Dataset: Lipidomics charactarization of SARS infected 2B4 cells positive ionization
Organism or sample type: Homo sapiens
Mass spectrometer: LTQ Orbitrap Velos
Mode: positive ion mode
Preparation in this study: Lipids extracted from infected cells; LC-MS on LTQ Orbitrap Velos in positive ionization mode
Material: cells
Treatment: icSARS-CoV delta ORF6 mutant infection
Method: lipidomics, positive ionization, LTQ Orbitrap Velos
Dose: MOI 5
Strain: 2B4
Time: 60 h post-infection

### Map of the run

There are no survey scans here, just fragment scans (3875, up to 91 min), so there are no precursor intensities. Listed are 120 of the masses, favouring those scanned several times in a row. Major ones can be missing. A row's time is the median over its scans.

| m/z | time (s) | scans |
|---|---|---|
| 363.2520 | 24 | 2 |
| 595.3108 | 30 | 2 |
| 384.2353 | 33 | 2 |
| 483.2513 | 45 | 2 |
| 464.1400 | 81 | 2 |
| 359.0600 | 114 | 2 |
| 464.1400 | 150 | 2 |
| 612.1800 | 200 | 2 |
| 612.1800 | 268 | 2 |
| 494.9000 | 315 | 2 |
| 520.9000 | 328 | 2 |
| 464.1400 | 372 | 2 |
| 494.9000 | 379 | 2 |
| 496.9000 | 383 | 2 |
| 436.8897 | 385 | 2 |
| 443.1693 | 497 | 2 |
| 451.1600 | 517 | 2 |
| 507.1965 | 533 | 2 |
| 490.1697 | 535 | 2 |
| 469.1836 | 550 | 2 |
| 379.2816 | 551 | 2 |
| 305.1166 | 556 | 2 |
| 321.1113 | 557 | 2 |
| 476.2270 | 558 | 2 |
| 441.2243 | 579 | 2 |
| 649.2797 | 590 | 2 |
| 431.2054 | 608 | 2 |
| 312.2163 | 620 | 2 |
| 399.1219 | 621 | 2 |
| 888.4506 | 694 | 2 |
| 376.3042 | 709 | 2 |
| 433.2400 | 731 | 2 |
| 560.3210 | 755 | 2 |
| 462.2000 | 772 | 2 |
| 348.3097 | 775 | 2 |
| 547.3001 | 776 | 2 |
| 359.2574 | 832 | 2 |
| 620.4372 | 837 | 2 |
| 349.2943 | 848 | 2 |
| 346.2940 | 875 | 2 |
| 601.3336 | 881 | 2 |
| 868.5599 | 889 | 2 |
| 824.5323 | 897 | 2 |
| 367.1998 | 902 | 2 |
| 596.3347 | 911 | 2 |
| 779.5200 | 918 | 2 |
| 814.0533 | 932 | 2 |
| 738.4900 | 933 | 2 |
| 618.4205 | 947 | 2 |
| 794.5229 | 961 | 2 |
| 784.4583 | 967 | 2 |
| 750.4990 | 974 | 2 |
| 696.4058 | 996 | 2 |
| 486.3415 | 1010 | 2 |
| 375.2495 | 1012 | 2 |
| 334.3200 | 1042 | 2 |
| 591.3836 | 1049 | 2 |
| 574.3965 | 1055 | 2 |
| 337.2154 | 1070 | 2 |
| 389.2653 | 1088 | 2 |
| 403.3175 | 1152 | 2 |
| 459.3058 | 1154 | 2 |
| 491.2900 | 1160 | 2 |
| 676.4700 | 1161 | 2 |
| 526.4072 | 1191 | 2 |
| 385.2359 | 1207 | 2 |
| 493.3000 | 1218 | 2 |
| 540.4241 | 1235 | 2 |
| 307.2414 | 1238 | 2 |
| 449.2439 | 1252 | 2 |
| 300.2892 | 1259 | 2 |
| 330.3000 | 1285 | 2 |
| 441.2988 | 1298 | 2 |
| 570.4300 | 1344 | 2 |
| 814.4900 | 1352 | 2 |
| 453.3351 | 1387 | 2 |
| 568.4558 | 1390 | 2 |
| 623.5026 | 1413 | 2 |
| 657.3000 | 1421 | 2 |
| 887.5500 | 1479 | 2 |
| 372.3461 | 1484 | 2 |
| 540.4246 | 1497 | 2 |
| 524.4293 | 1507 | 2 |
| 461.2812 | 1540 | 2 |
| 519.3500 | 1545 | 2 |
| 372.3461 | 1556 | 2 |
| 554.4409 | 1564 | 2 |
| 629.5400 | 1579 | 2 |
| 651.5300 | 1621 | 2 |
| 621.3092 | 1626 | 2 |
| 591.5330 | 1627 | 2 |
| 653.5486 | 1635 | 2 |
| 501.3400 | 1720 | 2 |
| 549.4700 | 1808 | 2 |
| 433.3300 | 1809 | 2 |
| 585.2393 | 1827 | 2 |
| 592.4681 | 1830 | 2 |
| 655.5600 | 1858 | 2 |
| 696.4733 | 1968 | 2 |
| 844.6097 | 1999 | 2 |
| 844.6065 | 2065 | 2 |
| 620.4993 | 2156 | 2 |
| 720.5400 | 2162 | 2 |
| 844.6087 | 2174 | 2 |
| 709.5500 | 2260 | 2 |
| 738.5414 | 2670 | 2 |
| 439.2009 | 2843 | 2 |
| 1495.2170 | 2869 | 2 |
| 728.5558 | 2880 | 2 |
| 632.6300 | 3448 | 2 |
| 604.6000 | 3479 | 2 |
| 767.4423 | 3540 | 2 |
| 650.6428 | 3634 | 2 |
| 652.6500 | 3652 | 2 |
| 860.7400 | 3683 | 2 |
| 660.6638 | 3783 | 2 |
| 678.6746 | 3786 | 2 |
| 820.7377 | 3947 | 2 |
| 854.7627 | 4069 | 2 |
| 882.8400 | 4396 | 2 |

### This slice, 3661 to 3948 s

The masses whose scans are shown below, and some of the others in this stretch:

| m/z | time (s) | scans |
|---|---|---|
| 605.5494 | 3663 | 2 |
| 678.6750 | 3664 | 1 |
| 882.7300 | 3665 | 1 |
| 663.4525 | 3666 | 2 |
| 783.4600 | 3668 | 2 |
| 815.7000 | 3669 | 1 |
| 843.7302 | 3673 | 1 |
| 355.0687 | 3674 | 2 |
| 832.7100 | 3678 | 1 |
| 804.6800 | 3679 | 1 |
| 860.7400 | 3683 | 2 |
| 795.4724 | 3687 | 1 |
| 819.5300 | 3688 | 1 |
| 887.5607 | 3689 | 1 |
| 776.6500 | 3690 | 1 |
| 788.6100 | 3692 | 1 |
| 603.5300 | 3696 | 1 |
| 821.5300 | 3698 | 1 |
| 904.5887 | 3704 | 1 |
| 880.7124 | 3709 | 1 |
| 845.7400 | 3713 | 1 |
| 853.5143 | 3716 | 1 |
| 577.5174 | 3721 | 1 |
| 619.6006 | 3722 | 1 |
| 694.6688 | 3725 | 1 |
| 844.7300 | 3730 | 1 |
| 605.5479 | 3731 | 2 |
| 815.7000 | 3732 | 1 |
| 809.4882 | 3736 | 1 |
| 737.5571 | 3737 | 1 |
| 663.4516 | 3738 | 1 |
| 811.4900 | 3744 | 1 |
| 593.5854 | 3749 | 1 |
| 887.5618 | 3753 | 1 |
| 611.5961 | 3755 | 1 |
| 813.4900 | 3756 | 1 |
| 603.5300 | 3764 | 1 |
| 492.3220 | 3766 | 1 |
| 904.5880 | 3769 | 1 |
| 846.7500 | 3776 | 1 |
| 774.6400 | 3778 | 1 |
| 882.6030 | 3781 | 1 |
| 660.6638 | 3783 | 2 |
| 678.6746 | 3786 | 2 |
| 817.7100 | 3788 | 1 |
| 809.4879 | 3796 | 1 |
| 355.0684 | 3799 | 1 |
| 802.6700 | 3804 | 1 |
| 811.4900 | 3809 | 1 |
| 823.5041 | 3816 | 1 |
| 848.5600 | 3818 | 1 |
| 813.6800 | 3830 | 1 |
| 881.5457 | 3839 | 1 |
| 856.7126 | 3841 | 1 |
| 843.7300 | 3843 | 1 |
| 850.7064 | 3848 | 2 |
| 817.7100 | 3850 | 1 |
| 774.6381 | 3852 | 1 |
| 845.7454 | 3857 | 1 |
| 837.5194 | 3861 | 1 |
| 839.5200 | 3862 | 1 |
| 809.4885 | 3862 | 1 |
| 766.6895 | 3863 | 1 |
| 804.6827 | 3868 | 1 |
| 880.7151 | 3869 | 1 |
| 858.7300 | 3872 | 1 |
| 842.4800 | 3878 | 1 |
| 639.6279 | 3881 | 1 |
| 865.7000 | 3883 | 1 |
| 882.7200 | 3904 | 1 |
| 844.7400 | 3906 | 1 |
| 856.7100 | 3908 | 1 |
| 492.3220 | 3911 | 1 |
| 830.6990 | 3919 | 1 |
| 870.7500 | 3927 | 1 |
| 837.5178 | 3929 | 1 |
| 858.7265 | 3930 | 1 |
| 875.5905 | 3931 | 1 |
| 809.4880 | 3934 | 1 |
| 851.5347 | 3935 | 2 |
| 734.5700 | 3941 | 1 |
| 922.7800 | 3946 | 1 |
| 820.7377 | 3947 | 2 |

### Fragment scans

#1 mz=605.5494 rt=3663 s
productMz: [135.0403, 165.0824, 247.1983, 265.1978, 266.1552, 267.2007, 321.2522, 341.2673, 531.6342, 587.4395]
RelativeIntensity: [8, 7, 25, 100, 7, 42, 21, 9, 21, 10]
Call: Composition C39H73O4+; not identified further. This scan alone may not settle the call.

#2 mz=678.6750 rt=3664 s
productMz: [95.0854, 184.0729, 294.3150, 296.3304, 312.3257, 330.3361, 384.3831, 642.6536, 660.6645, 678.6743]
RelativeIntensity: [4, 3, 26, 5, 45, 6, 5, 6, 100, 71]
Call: Likely formula C44H87NO3 ([M+H]+, ion C44H88NO3+). Class: Sphingolipids.
Peak assignments:
  m/z 294.3150 C20H40N+
  m/z 296.3304 C20H42N+
  m/z 312.3257 C20H42NO+
  m/z 330.3361 C20H44NO2+
  m/z 384.3831 C24H50NO2+
  m/z 642.6536 C44H84NO+ loss of 2 H2O
  m/z 660.6645 C44H86NO2+ loss of H2O
  m/z 678.6743 C44H88NO3+ precursor

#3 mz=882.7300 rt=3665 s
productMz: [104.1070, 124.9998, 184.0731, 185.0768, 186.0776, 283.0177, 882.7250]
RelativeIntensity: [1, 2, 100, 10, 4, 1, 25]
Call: ether phosphatidylcholine; PC O-44:3; C52H100NO7P; [M+H]+.
Peak assignments:
  m/z 184.0731 C5H15NO4P+
  m/z 882.7250 C52H101NO7P+ precursor

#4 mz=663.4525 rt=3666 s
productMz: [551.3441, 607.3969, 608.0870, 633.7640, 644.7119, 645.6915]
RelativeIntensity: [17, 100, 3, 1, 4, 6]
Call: Composition C42H64O4P+; not identified further. This scan alone may not settle the call.

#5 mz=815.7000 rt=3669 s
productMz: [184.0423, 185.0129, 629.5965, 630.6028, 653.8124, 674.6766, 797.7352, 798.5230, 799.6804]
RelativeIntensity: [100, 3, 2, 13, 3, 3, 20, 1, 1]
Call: Composition C47H96N2O6P+; not identified further. This scan alone may not settle the call.

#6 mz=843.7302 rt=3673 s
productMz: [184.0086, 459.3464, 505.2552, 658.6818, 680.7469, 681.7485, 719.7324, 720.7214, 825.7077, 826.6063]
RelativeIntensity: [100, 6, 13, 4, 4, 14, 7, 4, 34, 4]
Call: Best ion formula, uncertain: C49H100N2O6P+. This scan alone may not settle the call.

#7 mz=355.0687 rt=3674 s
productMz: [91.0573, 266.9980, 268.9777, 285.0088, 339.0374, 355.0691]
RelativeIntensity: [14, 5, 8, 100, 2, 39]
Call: Likely siloxane background ion.

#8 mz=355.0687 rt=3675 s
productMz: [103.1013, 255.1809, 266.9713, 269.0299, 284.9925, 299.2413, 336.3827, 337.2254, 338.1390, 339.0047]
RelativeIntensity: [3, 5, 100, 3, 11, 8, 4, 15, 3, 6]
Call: Likely siloxane background ion. This scan alone may not settle the call.

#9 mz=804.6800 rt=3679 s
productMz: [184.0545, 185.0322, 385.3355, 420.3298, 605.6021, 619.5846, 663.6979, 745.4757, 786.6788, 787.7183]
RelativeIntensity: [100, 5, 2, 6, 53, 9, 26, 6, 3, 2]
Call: Best ion formula, uncertain: C46H95NO7P+. This scan alone may not settle the call. Much of the strong signal is not assigned to this ion.

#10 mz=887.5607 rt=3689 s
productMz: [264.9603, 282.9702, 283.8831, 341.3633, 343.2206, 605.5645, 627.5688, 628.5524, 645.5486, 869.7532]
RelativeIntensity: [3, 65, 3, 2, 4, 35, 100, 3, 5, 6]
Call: Tentatively the lipid PI 38:4 (C47H83O13P, [M+H]+). This scan alone may not settle the call.
Peak assignments:
  m/z 627.5688 C42H75O3+

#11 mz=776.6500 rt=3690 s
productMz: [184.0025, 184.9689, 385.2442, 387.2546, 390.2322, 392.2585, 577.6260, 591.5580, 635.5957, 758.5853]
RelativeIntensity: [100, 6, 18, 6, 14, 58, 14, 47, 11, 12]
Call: Best ion formula, uncertain: C44H91NO7P+. This scan alone may not settle the call.

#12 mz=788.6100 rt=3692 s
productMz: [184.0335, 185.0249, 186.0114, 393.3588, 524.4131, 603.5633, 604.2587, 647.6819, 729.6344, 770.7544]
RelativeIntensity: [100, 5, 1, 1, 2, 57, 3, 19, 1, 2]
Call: Best ion formula, uncertain: C44H87NO8P+.

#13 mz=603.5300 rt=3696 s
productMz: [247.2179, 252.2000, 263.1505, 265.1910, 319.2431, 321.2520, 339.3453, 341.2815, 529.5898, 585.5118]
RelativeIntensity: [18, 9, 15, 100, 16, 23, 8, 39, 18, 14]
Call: Best ion formula, uncertain: C39H71O4+. This scan alone may not settle the call. Much of the strong signal is not assigned to this ion.

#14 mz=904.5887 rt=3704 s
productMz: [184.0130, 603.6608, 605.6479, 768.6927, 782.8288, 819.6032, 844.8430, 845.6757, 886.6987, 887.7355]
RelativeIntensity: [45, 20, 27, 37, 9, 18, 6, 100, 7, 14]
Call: Best ion formula, uncertain: C47H87NO13P+. Much of the strong signal is not assigned to this ion.

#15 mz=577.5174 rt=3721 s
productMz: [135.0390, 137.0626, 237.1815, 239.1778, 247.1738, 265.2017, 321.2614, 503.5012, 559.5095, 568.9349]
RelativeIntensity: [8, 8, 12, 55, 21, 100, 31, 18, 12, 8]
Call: Composition C37H69O4+; not identified further. This scan alone may not settle the call.

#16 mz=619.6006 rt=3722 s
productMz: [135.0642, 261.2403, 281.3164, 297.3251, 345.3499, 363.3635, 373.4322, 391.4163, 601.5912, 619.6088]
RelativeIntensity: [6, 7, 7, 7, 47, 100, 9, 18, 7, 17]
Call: Best ion formula, uncertain: C41H79O3+.
Peak assignments:
  m/z 345.3499 C25H45+
  m/z 363.3635 C25H47O+
  m/z 601.5912 C41H77O2+ loss of H2O
  m/z 619.6088 C41H79O3+ precursor

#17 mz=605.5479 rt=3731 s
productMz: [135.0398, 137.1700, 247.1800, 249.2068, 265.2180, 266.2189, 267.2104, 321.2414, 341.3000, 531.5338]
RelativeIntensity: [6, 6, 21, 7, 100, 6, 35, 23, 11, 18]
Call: Composition C39H73O4+; not identified further. This scan alone may not settle the call.

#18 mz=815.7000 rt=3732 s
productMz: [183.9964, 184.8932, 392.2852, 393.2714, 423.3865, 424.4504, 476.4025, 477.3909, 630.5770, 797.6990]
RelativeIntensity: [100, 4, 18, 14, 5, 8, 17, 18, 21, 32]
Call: Best ion formula, uncertain: C47H96N2O6P+. This scan alone may not settle the call.

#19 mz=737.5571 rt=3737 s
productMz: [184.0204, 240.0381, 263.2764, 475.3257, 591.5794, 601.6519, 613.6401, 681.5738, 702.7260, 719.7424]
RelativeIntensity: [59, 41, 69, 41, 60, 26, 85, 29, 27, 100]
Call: Best ion formula, uncertain: C42H78N2O6P+. This scan alone may not settle the call.

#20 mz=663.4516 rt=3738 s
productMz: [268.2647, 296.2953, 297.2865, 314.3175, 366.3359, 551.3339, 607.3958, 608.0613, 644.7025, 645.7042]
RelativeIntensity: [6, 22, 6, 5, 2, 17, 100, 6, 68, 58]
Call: Best ion formula, uncertain: C42H64O4P+. Much of the strong signal is not assigned to this ion.

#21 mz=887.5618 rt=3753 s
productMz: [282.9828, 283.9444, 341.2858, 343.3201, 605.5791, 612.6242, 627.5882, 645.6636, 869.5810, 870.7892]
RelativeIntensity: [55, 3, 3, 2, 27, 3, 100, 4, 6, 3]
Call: Likely formula C45H85O13P ([M+Na]+, ion C45H85NaO13P+). Class: Glycerophospholipids. This scan alone may not settle the call.
Peak assignments:
  m/z 282.9828 C5H9NaO10P+
  m/z 627.5882 C39H79O5+

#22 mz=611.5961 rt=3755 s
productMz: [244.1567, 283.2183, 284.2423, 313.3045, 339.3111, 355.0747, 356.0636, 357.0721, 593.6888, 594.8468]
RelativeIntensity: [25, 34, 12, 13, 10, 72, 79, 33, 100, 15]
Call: Best ion formula, uncertain: C39H79O4+. This scan alone may not settle the call. Much of the strong signal is not assigned to this ion.

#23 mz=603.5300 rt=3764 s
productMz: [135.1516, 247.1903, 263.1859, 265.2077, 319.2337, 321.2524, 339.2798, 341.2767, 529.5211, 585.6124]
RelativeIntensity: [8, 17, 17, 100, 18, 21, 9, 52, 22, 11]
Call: Best ion formula, uncertain: C39H71O4+. This scan alone may not settle the call. Much of the strong signal is not assigned to this ion.

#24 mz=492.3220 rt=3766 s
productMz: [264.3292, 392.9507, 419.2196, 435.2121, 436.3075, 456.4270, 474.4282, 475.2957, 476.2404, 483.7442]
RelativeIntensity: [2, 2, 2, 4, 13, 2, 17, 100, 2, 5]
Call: Best ion formula, uncertain: C28H47NO4P+. This ion alone may not settle the call.
Peak assignments:
  m/z 436.3075 C26H45O3P+•
  m/z 475.2957 C28H44O4P+ loss of NH3

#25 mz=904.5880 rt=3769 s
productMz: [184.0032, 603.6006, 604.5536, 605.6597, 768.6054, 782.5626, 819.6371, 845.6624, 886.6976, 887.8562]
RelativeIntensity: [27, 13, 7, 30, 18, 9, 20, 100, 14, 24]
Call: Best ion formula, uncertain: C47H87NO13P+. Much of the strong signal is not assigned to this ion.

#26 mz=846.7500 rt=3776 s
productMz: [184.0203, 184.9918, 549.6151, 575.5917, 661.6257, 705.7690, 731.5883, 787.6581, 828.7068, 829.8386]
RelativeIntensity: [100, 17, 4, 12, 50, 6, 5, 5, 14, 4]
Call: Best ion formula, uncertain: C53H100NO6+. This scan alone may not settle the call. Much of the strong signal is not assigned to this ion.

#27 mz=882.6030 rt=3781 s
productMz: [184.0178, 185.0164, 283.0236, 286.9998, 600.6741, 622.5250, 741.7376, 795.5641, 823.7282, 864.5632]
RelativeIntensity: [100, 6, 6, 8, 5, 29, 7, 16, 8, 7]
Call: Best ion formula, uncertain: C45H89NO13P+. This ion alone may not settle the call.

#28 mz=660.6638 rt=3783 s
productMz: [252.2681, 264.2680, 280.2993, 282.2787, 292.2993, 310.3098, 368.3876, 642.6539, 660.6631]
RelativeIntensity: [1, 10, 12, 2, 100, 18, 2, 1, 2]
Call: Composition C44H86NO2+; not identified further. Class: Sphingolipids.
Peak assignments:
  m/z 264.2680 C18H34N+
  m/z 280.2993 C19H38N+
  m/z 292.2993 C20H38N+
  m/z 310.3098 C20H40NO+
  m/z 660.6631 C44H86NO2+ precursor

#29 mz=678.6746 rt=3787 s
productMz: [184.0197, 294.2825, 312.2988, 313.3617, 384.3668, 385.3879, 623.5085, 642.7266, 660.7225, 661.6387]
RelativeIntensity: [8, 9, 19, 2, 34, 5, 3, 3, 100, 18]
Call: Best ion formula, uncertain: C44H88NO3+. This scan alone may not settle the call.

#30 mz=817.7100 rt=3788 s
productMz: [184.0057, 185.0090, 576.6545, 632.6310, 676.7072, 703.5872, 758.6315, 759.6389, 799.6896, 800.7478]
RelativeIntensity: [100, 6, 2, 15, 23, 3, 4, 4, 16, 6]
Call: Best ion formula, uncertain: C47H98N2O6P+. This scan alone may not settle the call.

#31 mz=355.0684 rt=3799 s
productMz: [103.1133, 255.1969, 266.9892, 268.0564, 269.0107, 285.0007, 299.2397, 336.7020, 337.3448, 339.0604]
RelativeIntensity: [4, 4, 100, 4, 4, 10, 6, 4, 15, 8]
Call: Likely siloxane background ion. This scan alone may not settle the call.

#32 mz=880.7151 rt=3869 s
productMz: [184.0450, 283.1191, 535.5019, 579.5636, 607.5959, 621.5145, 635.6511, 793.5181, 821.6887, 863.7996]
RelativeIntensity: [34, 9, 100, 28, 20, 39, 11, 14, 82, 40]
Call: Best ion formula, uncertain: C52H99NO7P+. This scan alone may not settle the call.

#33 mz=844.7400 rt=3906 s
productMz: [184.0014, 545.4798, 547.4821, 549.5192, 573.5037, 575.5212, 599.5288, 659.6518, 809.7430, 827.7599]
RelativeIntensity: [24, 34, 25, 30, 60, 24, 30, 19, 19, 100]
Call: Best ion formula, uncertain: C53H98NO6+.

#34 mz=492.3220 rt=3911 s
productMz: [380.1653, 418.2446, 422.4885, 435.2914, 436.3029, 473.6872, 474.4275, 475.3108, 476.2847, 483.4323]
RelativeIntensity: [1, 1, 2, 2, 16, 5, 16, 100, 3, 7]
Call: Best ion formula, uncertain: C28H47NO4P+. This ion alone may not settle the call. Much of the strong signal is not assigned to this ion.

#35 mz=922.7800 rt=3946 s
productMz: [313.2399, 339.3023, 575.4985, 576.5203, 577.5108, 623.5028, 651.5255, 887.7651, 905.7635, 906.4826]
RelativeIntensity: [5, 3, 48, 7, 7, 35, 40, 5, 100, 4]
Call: [M+NH4]+ of TG 56:7, C59H100O6 (rule-based lipid annotation).
Peak assignments:
  m/z 576.5203 C33H70NO6+
  m/z 623.5028 C41H67O4+
  m/z 905.7635 C59H101O6+ loss of NH3

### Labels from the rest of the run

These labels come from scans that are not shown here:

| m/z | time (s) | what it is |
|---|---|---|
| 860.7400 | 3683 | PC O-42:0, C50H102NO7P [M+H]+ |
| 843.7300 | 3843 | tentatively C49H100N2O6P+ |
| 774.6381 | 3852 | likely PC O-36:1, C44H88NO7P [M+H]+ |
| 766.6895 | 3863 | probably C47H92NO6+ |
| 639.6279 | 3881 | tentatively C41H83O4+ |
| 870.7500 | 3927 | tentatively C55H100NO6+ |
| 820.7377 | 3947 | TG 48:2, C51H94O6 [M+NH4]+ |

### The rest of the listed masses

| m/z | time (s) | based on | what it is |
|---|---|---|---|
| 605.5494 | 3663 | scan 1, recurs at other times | probably C39H73O4+ (perhaps background, or a peak's tail) |
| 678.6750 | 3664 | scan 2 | probably C44H87NO3 [M+H]+ |
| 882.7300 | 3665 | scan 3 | PC O-44:3, C52H100NO7P [M+H]+ |
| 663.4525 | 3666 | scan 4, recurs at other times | probably C42H64O4P+ (perhaps background, or a peak's tail) |
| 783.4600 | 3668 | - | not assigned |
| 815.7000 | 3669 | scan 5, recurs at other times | probably C47H96N2O6P+ (perhaps background, or a peak's tail) |
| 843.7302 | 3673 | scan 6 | tentatively C49H100N2O6P+ |
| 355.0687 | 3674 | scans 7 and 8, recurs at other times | probably a siloxane background ion (perhaps background, or a peak's tail) |
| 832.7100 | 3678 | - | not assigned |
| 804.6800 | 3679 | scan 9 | tentatively C46H95NO7P+ (the spectrum may be mixed) |
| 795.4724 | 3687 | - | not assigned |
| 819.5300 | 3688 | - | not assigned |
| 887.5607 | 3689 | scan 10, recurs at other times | tentatively PI 38:4, C47H83O13P [M+H]+ (perhaps background, or a peak's tail) |
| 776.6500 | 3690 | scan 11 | tentatively C44H91NO7P+ |
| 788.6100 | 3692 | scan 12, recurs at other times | tentatively C44H87NO8P+ (perhaps background, or a peak's tail) |
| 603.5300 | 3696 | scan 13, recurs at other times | tentatively C39H71O4+ (the spectrum may be mixed) (perhaps background, or a peak's tail) |
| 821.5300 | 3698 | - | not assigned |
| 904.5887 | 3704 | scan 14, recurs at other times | tentatively C47H87NO13P+ (the spectrum may be mixed) (perhaps background, or a peak's tail) |
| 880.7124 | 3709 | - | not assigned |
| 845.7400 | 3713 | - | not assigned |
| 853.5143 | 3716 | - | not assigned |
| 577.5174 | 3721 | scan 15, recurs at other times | probably C37H69O4+ (perhaps background, or a peak's tail) |
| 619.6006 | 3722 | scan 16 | tentatively C41H79O3+ |
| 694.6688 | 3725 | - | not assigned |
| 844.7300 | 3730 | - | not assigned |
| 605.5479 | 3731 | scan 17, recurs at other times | probably C39H73O4+ (perhaps background, or a peak's tail) |
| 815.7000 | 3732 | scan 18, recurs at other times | tentatively C47H96N2O6P+ (perhaps background, or a peak's tail) |
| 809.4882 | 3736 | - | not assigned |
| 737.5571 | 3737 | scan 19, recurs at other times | tentatively C42H78N2O6P+ (perhaps background, or a peak's tail) |
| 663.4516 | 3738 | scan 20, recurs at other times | tentatively C42H64O4P+ (the spectrum may be mixed) (perhaps background, or a peak's tail) |
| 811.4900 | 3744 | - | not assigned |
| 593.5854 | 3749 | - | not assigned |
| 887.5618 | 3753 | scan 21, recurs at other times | probably C45H85O13P [M+Na]+ (perhaps background, or a peak's tail) |
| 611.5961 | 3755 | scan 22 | tentatively C39H79O4+ (the spectrum may be mixed) |
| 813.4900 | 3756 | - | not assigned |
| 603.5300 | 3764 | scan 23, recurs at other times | tentatively C39H71O4+ (the spectrum may be mixed) (perhaps background, or a peak's tail) |
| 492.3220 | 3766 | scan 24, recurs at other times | tentatively C28H47NO4P+ (perhaps background, or a peak's tail) |
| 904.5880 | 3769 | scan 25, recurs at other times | tentatively C47H87NO13P+ (the spectrum may be mixed) (perhaps background, or a peak's tail) |
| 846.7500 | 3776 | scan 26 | tentatively C53H100NO6+ (the spectrum may be mixed) |
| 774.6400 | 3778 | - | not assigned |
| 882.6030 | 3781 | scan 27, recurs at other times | tentatively C45H89NO13P+ (perhaps background, or a peak's tail) |
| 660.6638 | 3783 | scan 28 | C44H86NO2+ |
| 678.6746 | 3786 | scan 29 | tentatively C44H88NO3+ |
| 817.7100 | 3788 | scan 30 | tentatively C47H98N2O6P+ |
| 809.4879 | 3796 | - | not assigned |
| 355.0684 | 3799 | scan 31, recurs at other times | probably a siloxane background ion (perhaps background, or a peak's tail) |
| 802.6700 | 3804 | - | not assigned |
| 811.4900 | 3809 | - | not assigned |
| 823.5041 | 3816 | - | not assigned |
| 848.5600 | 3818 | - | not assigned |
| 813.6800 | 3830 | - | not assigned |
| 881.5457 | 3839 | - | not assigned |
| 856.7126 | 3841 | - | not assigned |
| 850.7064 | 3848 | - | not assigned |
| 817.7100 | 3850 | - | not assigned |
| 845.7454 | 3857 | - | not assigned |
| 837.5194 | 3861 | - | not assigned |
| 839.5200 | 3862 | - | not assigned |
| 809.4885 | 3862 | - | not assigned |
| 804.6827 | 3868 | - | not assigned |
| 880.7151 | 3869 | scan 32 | tentatively C52H99NO7P+ |
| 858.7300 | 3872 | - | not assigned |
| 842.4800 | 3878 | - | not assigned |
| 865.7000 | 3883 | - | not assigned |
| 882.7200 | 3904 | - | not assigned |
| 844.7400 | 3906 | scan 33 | tentatively C53H98NO6+ |
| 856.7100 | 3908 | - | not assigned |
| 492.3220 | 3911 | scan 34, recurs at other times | tentatively C28H47NO4P+ (the spectrum may be mixed) (perhaps background, or a peak's tail) |
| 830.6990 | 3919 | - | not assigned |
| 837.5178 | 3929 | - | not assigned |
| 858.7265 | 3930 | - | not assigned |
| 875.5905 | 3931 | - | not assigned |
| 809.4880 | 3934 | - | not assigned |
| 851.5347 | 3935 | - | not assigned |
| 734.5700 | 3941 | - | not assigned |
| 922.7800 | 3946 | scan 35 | TG 56:7, C59H100O6 [M+NH4]+ |